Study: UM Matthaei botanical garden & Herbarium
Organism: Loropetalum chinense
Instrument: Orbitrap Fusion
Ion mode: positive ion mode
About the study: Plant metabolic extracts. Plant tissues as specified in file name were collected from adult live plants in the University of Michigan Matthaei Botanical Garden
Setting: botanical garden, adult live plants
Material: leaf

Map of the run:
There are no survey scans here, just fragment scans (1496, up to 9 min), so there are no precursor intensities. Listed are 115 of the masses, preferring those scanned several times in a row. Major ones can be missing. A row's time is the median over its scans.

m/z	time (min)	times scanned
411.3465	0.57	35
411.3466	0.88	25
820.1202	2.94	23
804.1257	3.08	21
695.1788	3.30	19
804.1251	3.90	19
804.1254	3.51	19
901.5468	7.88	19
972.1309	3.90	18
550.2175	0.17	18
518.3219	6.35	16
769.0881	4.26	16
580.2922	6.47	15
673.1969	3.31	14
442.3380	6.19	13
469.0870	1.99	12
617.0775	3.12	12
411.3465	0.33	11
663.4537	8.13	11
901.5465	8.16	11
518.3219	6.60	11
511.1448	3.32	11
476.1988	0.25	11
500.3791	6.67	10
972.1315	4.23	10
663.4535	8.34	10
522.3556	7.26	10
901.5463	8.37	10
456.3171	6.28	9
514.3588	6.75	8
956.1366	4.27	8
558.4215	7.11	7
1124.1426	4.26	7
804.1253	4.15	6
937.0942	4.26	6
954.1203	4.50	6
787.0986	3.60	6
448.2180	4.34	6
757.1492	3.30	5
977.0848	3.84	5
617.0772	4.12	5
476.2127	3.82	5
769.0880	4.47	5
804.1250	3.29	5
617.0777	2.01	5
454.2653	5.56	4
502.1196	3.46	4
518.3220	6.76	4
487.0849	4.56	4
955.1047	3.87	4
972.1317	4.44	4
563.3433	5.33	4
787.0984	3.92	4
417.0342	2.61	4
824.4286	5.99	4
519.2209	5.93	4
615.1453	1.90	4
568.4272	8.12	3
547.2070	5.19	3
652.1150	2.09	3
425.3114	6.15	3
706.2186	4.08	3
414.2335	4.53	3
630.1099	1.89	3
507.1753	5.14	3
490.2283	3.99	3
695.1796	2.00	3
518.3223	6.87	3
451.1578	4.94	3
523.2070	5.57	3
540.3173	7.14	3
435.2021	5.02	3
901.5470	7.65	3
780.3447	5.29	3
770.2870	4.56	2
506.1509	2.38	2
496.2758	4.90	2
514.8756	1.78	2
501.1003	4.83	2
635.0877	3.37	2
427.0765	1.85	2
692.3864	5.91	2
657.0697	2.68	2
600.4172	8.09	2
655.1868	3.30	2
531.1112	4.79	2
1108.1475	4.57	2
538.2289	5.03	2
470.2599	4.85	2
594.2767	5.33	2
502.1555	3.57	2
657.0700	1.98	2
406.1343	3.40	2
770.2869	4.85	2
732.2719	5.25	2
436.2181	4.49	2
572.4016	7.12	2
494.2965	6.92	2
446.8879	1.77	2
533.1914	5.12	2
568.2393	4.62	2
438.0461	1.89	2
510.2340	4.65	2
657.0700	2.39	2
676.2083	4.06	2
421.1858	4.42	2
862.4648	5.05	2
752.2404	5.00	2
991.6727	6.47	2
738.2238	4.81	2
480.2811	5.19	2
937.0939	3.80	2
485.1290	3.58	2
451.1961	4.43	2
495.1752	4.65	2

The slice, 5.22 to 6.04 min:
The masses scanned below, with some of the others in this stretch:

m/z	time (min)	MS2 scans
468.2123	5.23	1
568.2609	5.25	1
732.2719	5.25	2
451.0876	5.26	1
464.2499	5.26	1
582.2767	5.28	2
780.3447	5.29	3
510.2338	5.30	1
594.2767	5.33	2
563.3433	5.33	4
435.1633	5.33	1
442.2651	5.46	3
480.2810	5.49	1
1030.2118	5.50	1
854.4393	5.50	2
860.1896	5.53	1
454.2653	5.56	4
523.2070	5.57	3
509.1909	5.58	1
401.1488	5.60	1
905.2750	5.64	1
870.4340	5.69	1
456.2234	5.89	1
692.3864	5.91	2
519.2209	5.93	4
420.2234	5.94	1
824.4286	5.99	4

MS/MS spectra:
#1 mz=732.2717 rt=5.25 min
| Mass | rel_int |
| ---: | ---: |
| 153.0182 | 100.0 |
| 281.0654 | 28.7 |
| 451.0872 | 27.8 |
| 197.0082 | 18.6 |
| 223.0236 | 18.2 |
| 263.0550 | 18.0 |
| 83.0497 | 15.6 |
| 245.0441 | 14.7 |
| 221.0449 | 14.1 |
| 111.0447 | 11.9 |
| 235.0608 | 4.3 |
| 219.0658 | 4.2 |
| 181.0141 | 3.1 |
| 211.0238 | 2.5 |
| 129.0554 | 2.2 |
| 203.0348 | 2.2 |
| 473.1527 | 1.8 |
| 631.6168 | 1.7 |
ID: Ion formula probably C32H46NO18+. This scan alone may not settle the call. (p = 0.82).
Annotated peaks:
83.0497 = C5H7O+
111.0447 = C6H7O2+
153.0182 = C7H5O4+
197.0082 = C8H5O6+
219.0658 = C12H11O4+
221.0449 = C11H9O5+
223.0236 = C10H7O6+
235.0608 = C12H11O5+
245.0441 = C13H9O5+
263.0550 = C13H11O6+
281.0654 = C13H13O7+
451.0872 = C20H19O12+

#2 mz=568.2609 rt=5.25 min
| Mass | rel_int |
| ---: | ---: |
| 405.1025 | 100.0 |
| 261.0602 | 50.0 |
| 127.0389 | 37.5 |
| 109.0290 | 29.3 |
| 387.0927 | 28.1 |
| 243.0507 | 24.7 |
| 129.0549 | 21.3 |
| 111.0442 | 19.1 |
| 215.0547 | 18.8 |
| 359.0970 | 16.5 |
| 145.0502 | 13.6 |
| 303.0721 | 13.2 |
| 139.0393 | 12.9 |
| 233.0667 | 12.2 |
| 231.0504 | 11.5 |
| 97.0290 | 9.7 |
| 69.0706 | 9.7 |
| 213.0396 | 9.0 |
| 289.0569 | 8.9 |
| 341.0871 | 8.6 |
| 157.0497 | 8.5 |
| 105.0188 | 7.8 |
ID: Ion formula probably C24H42NO14+. Another ion of the same compound would help confirm this. (p = 0.54).
Annotated peaks:
69.0706 = C5H9+
97.0290 = C5H5O2+
105.0188 = C3H5O4+
109.0290 = C6H5O2+
111.0442 = C6H7O2+
127.0389 = C6H7O3+
129.0549 = C6H9O3+
139.0393 = C7H7O3+
145.0502 = C6H9O4+
157.0497 = C7H9O4+
213.0396 = C9H9O6+
215.0547 = C9H11O6+
231.0504 = C9H11O7+
233.0667 = C9H13O7+
243.0507 = C10H11O7+
261.0602 = C10H13O8+
303.0721 = C12H15O9+

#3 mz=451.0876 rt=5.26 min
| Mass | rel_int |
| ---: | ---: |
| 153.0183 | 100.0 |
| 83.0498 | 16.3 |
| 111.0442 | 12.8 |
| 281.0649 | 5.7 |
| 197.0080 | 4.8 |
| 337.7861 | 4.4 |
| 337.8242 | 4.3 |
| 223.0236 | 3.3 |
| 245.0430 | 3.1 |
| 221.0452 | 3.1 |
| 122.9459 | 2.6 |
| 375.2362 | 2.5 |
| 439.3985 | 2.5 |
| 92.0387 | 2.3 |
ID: Composition C20H19O12+; not identified further. (p = 1.00). Class: Benzene and substituted derivatives.
Annotated peaks:
83.0498 = C5H7O+
111.0442 = C6H7O2+
153.0183 = C7H5O4+
197.0080 = C8H5O6+

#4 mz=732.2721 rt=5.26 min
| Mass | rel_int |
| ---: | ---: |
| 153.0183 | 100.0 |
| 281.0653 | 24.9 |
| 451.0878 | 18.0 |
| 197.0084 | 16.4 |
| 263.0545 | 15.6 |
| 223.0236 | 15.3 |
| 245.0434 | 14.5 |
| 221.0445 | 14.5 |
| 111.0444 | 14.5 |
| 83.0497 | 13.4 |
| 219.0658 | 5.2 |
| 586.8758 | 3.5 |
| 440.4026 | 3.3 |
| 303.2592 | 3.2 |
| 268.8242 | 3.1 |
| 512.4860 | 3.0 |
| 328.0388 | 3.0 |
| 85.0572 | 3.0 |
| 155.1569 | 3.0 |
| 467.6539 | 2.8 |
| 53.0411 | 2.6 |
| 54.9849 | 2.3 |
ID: Ion formula probably C32H46NO18+. This scan alone may not settle the call. (p = 0.82).
Annotated peaks:
83.0497 = C5H7O+
111.0444 = C6H7O2+
153.0183 = C7H5O4+
197.0084 = C8H5O6+
219.0658 = C12H11O4+
221.0445 = C11H9O5+
223.0236 = C10H7O6+
263.0545 = C13H11O6+
281.0653 = C13H13O7+
451.0878 = C20H19O12+

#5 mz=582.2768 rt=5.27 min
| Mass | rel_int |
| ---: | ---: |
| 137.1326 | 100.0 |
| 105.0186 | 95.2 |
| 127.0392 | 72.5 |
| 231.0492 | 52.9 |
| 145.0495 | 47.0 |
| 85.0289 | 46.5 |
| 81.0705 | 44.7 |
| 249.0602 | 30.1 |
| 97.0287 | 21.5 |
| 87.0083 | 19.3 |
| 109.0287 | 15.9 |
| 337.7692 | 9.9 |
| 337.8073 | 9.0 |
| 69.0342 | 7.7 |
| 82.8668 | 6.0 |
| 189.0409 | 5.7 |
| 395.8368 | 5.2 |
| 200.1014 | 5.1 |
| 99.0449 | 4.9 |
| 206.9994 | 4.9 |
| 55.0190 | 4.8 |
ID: Likely formula C25H40O14 ([M+NH4]+, ion C25H44NO14+). (p = 0.98).
Annotated peaks:
69.0342 = C4H5O+
81.0705 = C6H9+
85.0289 = C4H5O2+
87.0083 = C3H3O3+
97.0287 = C5H5O2+
99.0449 = C5H7O2+
105.0186 = C3H5O4+
109.0287 = C6H5O2+
127.0392 = C6H7O3+
137.1326 = C10H17+
145.0495 = C6H9O4+
249.0602 = C9H13O8+

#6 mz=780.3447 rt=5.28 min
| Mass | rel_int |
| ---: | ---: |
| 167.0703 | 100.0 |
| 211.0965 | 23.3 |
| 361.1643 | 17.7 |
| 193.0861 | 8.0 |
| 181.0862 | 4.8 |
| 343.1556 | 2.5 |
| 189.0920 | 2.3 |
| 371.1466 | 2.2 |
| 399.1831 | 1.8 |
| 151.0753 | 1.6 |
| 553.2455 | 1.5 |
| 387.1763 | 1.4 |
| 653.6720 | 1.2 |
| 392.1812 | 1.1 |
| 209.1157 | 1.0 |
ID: Likely formula C38H50O16 ([M+NH4]+, ion C38H54NO16+). (p = 0.83).
Annotated peaks:
167.0703 = C9H11O3+
181.0862 = C10H13O3+
193.0861 = C11H13O3+
211.0965 = C11H15O4+
361.1643 = C20H25O6+

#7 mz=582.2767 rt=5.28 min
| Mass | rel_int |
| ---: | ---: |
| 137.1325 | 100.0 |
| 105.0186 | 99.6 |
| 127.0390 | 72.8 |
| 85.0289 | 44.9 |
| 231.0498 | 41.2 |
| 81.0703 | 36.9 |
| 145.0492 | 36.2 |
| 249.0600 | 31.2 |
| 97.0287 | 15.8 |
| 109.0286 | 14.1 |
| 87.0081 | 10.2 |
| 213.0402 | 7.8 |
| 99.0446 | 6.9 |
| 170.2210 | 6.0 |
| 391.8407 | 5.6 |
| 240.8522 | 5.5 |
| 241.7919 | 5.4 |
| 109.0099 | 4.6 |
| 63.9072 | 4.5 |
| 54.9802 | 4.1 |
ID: Likely formula C25H40O14 ([M+NH4]+, ion C25H44NO14+). (p = 0.98).
Annotated peaks:
81.0703 = C6H9+
85.0289 = C4H5O2+
87.0081 = C3H3O3+
97.0287 = C5H5O2+
99.0446 = C5H7O2+
105.0186 = C3H5O4+
109.0286 = C6H5O2+
127.0390 = C6H7O3+
137.1325 = C10H17+
145.0492 = C6H9O4+
213.0402 = C9H9O6+
231.0498 = C9H11O7+
249.0600 = C9H13O8+

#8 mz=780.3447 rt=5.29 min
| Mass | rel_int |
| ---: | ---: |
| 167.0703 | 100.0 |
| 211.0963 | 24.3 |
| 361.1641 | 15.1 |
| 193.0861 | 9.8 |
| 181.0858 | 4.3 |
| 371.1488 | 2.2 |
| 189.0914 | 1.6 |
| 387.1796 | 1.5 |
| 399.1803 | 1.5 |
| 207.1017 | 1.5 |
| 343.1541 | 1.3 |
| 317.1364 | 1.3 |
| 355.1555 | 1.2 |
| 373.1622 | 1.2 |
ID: Likely formula C38H50O16 ([M+NH4]+, ion C38H54NO16+). (p = 0.83).
Annotated peaks:
167.0703 = C9H11O3+
181.0858 = C10H13O3+
193.0861 = C11H13O3+
211.0963 = C11H15O4+
361.1641 = C20H25O6+

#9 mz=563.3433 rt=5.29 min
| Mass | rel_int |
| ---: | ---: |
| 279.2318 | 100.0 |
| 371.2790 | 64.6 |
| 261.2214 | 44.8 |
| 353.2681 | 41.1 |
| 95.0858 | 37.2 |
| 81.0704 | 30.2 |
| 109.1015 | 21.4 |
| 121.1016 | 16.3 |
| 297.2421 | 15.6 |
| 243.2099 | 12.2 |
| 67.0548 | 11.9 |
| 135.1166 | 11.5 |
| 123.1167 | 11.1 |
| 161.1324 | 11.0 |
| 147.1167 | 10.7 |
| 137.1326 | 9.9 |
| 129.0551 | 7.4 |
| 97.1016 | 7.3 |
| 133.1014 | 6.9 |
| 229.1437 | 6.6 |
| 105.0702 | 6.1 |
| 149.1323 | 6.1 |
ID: Ion formula probably C28H51O11+. (p = 0.54).
Annotated peaks:
67.0548 = C5H7+
81.0704 = C6H9+
95.0858 = C7H11+
97.1016 = C7H13+
105.0702 = C8H9+
109.1015 = C8H13+
121.1016 = C9H13+
123.1167 = C9H15+
129.0551 = C6H9O3+
133.1014 = C10H13+
135.1166 = C10H15+
137.1326 = C10H17+
147.1167 = C11H15+
149.1323 = C11H17+
161.1324 = C12H17+
229.1437 = C12H21O4+
261.2214 = C18H29O+
279.2318 = C18H31O2+
297.2421 = C18H33O3+
371.2790 = C21H39O5+ loss of C7H12O6

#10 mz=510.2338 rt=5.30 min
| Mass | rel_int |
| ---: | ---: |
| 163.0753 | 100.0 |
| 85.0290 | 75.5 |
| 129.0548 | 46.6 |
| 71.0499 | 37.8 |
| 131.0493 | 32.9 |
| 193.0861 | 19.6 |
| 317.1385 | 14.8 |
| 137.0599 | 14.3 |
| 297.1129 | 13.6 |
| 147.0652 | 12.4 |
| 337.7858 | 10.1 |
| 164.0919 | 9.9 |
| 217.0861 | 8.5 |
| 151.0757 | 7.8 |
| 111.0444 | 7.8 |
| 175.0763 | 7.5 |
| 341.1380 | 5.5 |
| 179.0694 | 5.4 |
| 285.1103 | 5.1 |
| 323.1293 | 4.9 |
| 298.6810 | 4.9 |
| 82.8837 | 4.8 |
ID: Likely formula C25H32O10 ([M+NH4]+, ion C25H36NO10+). (p = 0.99).
Annotated peaks:
71.0499 = C4H7O+
85.0290 = C4H5O2+
111.0444 = C6H7O2+
129.0548 = C6H9O3+
131.0493 = C9H7O+
137.0599 = C8H9O2+
147.0652 = C6H11O4+
151.0757 = C9H11O2+
163.0753 = C10H11O2+
164.0919 = C6H14NO4+
175.0763 = C11H11O2+
193.0861 = C11H13O3+
217.0861 = C13H13O3+
317.1385 = C18H21O5+ loss of C7H15NO5
Possible structures for C25H32O10 [M+NH4]+ (probability):
Massonianoside B, COc1cc(C2Oc3c(O)cc(CCCO)cc3C2CO)ccc1OC1OC(C)C(O)C(O)C1O: 0.16
COc1cc(C2Oc3cc(CCCO)ccc3OC2COC2OC(C)C(O)C(O)C2O)ccc1O: 0.05
none of these: 0.79

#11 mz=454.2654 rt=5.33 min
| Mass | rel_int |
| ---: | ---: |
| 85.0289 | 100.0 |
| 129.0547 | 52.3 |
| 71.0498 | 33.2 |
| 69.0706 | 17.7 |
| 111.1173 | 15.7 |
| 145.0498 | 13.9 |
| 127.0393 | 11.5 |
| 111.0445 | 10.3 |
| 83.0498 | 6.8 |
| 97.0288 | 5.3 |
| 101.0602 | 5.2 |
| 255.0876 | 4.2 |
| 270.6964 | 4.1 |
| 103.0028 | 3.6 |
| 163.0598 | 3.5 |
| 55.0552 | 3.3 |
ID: Likely formula C20H36O10 ([M+NH4]+, ion C20H40NO10+). (p = 0.99). Class: Fatty Acyls.
Annotated peaks:
69.0706 = C5H9+
71.0498 = C4H7O+
83.0498 = C5H7O+
85.0289 = C4H5O2+
97.0288 = C5H5O2+
101.0602 = C5H9O2+
111.0445 = C6H7O2+
111.1173 = C8H15+
127.0393 = C6H7O3+
129.0547 = C6H9O3+
145.0498 = C6H9O4+
Possible structures for C20H36O10 [M+NH4]+ (probability):
C=CC(CCCCC)OC1OC(COC2OC(C)C(O)C(O)C2O)C(O)C(O)C1O: 0.10
none of these: 0.90

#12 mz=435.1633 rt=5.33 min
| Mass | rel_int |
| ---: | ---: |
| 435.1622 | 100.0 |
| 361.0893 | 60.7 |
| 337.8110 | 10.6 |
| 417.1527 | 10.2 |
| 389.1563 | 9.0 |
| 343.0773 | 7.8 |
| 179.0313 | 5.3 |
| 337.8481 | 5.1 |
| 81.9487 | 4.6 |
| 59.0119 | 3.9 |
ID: Likely formula C20H28O9 ([M+Na]+, ion C20H28NaO9+). Another ion of the same compound would help confirm this. (p = 0.83).
Annotated peaks:
59.0119 = C2H3O2+
179.0313 = C7H8NaO4+
361.0893 = C16H18NaO8+ loss of C4H10O
417.1527 = C20H26NaO8+ loss of H2O
435.1622 = C20H28NaO9+ precursor

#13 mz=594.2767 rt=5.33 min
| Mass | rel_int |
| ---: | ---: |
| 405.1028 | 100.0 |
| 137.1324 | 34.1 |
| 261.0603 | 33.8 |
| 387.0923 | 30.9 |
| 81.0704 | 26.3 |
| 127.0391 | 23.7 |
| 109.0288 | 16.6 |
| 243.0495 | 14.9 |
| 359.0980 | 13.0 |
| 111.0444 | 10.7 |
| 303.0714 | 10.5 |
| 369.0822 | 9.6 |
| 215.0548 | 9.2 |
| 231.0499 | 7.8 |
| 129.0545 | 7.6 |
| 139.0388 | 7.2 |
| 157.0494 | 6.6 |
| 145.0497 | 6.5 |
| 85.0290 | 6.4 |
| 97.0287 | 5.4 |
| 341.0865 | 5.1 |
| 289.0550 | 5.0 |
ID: Likely formula C26H40O14 ([M+NH4]+, ion C26H44NO14+). This scan alone may not settle the call. (p = 0.79).
Annotated peaks:
81.0704 = C6H9+
85.0290 = C4H5O2+
97.0287 = C5H5O2+
109.0288 = C6H5O2+
111.0444 = C6H7O2+
127.0391 = C6H7O3+
129.0545 = C6H9O3+
137.1324 = C10H17+
139.0388 = C7H7O3+
145.0497 = C6H9O4+
157.0494 = C7H9O4+
215.0548 = C9H11O6+
231.0499 = C9H11O7+
243.0495 = C10H11O7+
261.0603 = C10H13O8+
289.0550 = C11H13O9+
303.0714 = C12H15O9+
359.0980 = C15H19O10+
405.1028 = C16H21O12+ loss of C10H23NO2

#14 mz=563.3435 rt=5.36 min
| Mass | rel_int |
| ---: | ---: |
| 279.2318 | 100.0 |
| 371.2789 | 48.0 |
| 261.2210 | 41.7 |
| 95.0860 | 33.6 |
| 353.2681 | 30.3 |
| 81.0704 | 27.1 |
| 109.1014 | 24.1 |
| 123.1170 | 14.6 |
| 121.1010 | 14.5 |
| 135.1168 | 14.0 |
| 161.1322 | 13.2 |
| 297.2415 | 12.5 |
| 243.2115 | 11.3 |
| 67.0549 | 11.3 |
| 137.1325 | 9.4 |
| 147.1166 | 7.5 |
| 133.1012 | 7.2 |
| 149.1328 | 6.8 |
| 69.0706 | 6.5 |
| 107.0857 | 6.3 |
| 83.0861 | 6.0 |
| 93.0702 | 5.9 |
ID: Ion formula probably C28H51O11+. (p = 0.54).
Annotated peaks:
67.0549 = C5H7+
69.0706 = C5H9+
81.0704 = C6H9+
83.0861 = C6H11+
93.0702 = C7H9+
95.0860 = C7H11+
107.0857 = C8H11+
109.1014 = C8H13+
121.1010 = C9H13+
123.1170 = C9H15+
133.1012 = C10H13+
135.1168 = C10H15+
137.1325 = C10H17+
147.1166 = C11H15+
149.1328 = C11H17+
161.1322 = C12H17+
243.2115 = C18H27+
261.2210 = C18H29O+
279.2318 = C18H31O2+
353.2681 = C21H37O4+
371.2789 = C21H39O5+ loss of C7H12O6

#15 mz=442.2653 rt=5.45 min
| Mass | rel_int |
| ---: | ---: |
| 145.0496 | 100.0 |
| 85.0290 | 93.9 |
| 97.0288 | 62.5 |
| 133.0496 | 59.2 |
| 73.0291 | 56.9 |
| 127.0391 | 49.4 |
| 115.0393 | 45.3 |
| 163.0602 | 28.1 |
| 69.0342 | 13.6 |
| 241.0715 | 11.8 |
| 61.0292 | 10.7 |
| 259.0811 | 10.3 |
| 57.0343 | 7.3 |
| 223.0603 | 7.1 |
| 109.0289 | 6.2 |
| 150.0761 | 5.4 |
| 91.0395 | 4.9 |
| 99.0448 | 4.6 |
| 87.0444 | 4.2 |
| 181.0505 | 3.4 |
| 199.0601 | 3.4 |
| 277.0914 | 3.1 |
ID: [M+NH4]+ of 2-octoxy-6-[[(2S,3R,4S,5R)-3,4,5-trihydroxyoxan-2-yl]oxymethyl]oxane-3,4,5-triol (C19H36O10); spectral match. CCCCCCCCOC1OC(COC2OCC(O)C(O)C2O)C(O)C(O)C1O Stereochemistry is not determined. Class: Lipids and lipid-like molecules / Fatty Acyls.
Annotated peaks:
57.0343 = C3H5O+
61.0292 = C2H5O2+
69.0342 = C4H5O+
73.0291 = C3H5O2+
85.0290 = C4H5O2+
87.0444 = C4H7O2+
91.0395 = C3H7O3+
97.0288 = C5H5O2+
99.0448 = C5H7O2+
109.0289 = C6H5O2+
115.0393 = C5H7O3+
127.0391 = C6H7O3+
133.0496 = C5H9O4+
145.0496 = C6H9O4+
150.0761 = C5H12NO4+
163.0602 = C6H11O5+
181.0505 = C9H9O4+
199.0601 = C9H11O5+
223.0603 = C11H11O5+
241.0715 = C11H13O6+

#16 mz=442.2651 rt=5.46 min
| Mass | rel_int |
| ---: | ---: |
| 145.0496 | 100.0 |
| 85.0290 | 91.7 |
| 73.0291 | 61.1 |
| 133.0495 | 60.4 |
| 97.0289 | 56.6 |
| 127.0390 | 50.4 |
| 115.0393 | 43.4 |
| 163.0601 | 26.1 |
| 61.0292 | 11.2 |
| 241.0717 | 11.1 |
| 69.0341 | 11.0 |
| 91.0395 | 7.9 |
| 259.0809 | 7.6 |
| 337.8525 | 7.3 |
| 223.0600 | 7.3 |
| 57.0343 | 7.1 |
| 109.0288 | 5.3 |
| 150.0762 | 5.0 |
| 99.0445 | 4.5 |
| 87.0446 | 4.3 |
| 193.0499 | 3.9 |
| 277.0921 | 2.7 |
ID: Level 2: 2-octoxy-6-[[(2S,3R,4S,5R)-3,4,5-trihydroxyoxan-2-yl]oxymethyl]oxane-3,4,5-triol | C19H36O10 | [M+NH4]+ | CCCCCCCCOC1OC(COC2OCC(O)C(O)C2O)C(O)C(O)C1O A positional isomer or stereoisomer could give the same spectrum. Belongs to Lipids and lipid-like molecules / Fatty Acyls.
Annotated peaks:
57.0343 = C3H5O+
61.0292 = C2H5O2+
69.0341 = C4H5O+
73.0291 = C3H5O2+
85.0290 = C4H5O2+
87.0446 = C4H7O2+
91.0395 = C3H7O3+
97.0289 = C5H5O2+
99.0445 = C5H7O2+
109.0288 = C6H5O2+
115.0393 = C5H7O3+
127.0390 = C6H7O3+
133.0495 = C5H9O4+
145.0496 = C6H9O4+
150.0762 = C5H12NO4+
163.0601 = C6H11O5+
193.0499 = C10H9O4+
223.0600 = C11H11O5+
241.0717 = C11H13O6+

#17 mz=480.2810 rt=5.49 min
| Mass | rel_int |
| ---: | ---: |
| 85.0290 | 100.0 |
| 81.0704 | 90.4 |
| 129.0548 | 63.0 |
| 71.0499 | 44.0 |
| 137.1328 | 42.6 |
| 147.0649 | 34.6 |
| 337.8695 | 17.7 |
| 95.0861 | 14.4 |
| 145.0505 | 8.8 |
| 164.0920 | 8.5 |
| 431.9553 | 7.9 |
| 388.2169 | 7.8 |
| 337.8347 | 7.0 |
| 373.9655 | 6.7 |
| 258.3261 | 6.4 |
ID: Likely formula C22H38O10 ([M+NH4]+, ion C22H42NO10+). (p = 0.97).
Annotated peaks:
71.0499 = C4H7O+
81.0704 = C6H9+
85.0290 = C4H5O2+
95.0861 = C7H11+
129.0548 = C6H9O3+
137.1328 = C10H17+
145.0505 = C6H9O4+
147.0649 = C6H11O4+
164.0920 = C6H14NO4+

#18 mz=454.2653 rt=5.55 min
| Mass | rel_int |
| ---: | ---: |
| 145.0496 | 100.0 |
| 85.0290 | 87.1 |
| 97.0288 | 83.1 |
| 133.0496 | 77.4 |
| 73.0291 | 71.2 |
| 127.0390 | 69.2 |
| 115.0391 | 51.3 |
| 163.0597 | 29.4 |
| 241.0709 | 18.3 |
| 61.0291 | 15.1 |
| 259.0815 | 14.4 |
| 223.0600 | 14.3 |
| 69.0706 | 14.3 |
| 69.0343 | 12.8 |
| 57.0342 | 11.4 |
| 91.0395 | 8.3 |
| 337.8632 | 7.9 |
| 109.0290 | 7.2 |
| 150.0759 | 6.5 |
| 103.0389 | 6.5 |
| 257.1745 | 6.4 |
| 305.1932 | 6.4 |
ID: Likely formula C20H36O10 ([M+NH4]+, ion C20H40NO10+). (p = 0.99). Class: Fatty Acyls.
Annotated peaks:
57.0342 = C3H5O+
61.0291 = C2H5O2+
69.0343 = C4H5O+
69.0706 = C5H9+
73.0291 = C3H5O2+
85.0290 = C4H5O2+
91.0395 = C3H7O3+
97.0288 = C5H5O2+
103.0389 = C4H7O3+
109.0290 = C6H5O2+
115.0391 = C5H7O3+
127.0390 = C6H7O3+
133.0496 = C5H9O4+
145.0496 = C6H9O4+
150.0759 = C5H12NO4+
163.0597 = C6H11O5+
223.0600 = C11H11O5+
241.0709 = C11H13O6+
257.1745 = C14H25O4+ loss of C6H15NO6

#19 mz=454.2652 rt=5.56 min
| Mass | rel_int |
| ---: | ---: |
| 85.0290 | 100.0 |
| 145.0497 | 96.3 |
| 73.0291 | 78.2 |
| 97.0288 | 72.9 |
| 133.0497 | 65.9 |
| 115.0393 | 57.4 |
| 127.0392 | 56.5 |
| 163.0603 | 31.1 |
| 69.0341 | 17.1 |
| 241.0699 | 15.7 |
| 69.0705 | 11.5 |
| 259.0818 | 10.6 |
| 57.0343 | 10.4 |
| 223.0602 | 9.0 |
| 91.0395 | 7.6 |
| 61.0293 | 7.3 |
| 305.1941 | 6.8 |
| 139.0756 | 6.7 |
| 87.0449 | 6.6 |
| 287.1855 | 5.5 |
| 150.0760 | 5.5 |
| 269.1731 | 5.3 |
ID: Likely formula C20H36O10 ([M+NH4]+, ion C20H40NO10+). (p = 1.00). Class: Fatty Acyls.
Annotated peaks:
57.0343 = C3H5O+
61.0293 = C2H5O2+
69.0341 = C4H5O+
69.0705 = C5H9+
73.0291 = C3H5O2+
85.0290 = C4H5O2+
87.0449 = C4H7O2+
91.0395 = C3H7O3+
97.0288 = C5H5O2+
115.0393 = C5H7O3+
127.0392 = C6H7O3+
133.0497 = C5H9O4+
139.0756 = C8H11O2+
145.0497 = C6H9O4+
150.0760 = C5H12NO4+
163.0603 = C6H11O5+
223.0602 = C11H11O5+
287.1855 = C15H27O5+ loss of C5H13NO5

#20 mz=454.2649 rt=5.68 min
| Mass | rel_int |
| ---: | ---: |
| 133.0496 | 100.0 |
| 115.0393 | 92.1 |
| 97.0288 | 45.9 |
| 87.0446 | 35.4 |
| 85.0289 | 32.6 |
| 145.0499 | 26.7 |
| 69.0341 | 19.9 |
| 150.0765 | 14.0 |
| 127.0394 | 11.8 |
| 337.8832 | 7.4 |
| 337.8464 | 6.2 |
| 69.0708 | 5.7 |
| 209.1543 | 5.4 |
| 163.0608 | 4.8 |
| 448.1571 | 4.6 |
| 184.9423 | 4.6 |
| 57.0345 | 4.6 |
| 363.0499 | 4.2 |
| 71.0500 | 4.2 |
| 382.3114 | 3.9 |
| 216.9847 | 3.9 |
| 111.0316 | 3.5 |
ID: Likely formula C20H36O10 ([M+NH4]+, ion C20H40NO10+). (p = 0.98). Class: Fatty Acyls.
Annotated peaks:
57.0345 = C3H5O+
69.0341 = C4H5O+
69.0708 = C5H9+
71.0500 = C4H7O+
85.0289 = C4H5O2+
87.0446 = C4H7O2+
97.0288 = C5H5O2+
115.0393 = C5H7O3+
127.0394 = C6H7O3+
133.0496 = C5H9O4+
145.0499 = C6H9O4+
150.0765 = C5H12NO4+
163.0608 = C6H11O5+
209.1543 = C13H21O2+

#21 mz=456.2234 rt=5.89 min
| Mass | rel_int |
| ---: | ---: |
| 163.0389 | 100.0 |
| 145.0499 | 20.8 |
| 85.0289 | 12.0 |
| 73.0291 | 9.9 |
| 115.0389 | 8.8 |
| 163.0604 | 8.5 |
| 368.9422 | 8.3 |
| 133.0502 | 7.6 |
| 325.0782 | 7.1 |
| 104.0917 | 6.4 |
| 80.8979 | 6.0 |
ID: Ion formula probably C22H34NO9+. (p = 0.65).
Annotated peaks:
73.0291 = C3H5O2+
85.0289 = C4H5O2+
115.0389 = C5H7O3+
133.0502 = C5H9O4+
145.0499 = C6H9O4+
163.0389 = C9H7O3+
163.0604 = C6H11O5+

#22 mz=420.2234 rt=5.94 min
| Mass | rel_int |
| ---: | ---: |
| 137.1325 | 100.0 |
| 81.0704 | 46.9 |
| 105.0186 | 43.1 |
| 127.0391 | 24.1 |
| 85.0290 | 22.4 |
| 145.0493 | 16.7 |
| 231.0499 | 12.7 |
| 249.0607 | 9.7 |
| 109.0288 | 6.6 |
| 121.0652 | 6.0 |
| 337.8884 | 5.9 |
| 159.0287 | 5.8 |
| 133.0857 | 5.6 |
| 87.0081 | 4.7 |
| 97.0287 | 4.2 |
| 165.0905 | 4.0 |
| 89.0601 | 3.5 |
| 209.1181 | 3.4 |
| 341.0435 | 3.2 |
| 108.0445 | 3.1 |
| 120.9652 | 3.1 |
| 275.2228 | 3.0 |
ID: Likely formula C19H30O9 ([M+NH4]+, ion C19H34NO9+). (p = 0.94).
Annotated peaks:
81.0704 = C6H9+
85.0290 = C4H5O2+
87.0081 = C3H3O3+
97.0287 = C5H5O2+
105.0186 = C3H5O4+
109.0288 = C6H5O2+
121.0652 = C8H9O+
127.0391 = C6H7O3+
133.0857 = C6H13O3+
137.1325 = C10H17+
145.0493 = C6H9O4+
159.0287 = C6H7O5+
231.0499 = C9H11O7+ loss of C10H23NO2
249.0607 = C9H13O8+ loss of C10H21NO
Possible structures for C19H30O9 [M+NH4]+ (probability):
C=CC(C)(CCC=C(C)C)OC1OC(COC(=O)CC(=O)O)C(O)C(O)C1O: 0.44
CC(C)=CCCC(C)=CCOC1OC(COC(=O)CC(=O)O)C(O)C(O)C1O: 0.33
none of these: 0.23

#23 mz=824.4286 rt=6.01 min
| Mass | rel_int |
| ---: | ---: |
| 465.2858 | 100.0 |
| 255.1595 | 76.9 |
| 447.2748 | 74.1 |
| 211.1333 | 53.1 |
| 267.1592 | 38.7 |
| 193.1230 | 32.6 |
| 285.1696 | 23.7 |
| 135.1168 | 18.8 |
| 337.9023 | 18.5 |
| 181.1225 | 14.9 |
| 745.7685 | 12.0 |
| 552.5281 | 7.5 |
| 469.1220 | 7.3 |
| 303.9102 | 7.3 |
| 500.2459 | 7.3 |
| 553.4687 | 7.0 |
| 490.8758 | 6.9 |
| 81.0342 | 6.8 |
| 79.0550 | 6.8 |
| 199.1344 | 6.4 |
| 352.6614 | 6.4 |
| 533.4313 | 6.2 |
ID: Ion formula probably C38H66NO18+. (p = 0.51).
Annotated peaks:
79.0550 = C6H7+
81.0342 = C5H5O+
135.1168 = C10H15+
181.1225 = C11H17O2+
193.1230 = C12H17O2+
211.1333 = C12H19O3+
255.1595 = C14H23O4+
267.1592 = C15H23O4+
285.1696 = C15H25O5+
447.2748 = C26H39O6+
465.2858 = C26H41O7+

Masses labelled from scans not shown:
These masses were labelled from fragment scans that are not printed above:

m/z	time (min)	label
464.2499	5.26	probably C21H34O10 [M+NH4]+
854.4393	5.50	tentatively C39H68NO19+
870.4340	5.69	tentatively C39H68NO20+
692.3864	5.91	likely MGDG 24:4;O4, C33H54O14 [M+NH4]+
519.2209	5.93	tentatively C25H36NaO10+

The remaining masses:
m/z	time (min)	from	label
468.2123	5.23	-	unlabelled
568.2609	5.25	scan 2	tentatively C24H42NO14+
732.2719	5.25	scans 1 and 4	tentatively C32H46NO18+
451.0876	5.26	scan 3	C20H19O12+
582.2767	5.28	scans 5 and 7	probably C25H40O14 [M+NH4]+
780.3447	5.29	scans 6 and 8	probably C38H50O16 [M+NH4]+
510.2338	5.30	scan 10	probably C25H32O10 [M+NH4]+
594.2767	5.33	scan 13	probably C26H40O14 [M+NH4]+
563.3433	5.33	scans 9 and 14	tentatively C28H51O11+
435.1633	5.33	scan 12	probably C20H28O9 [M+Na]+
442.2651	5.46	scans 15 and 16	putatively 2-octoxy-6-[[(2S,3R,4S,5R)-3,4,5-trihydroxyoxan-2-yl]oxymethyl]oxane-3,4,5-triol or an isomer, C19H36O10 [M+NH4]+
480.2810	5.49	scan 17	probably C22H38O10 [M+NH4]+
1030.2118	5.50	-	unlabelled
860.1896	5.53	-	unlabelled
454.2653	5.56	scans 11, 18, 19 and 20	probably C20H36O10 [M+NH4]+
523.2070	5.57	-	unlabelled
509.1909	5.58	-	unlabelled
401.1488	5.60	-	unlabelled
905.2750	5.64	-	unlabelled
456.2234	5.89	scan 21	tentatively C22H34NO9+
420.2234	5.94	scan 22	probably C19H30O9 [M+NH4]+
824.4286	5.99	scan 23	tentatively C38H66NO18+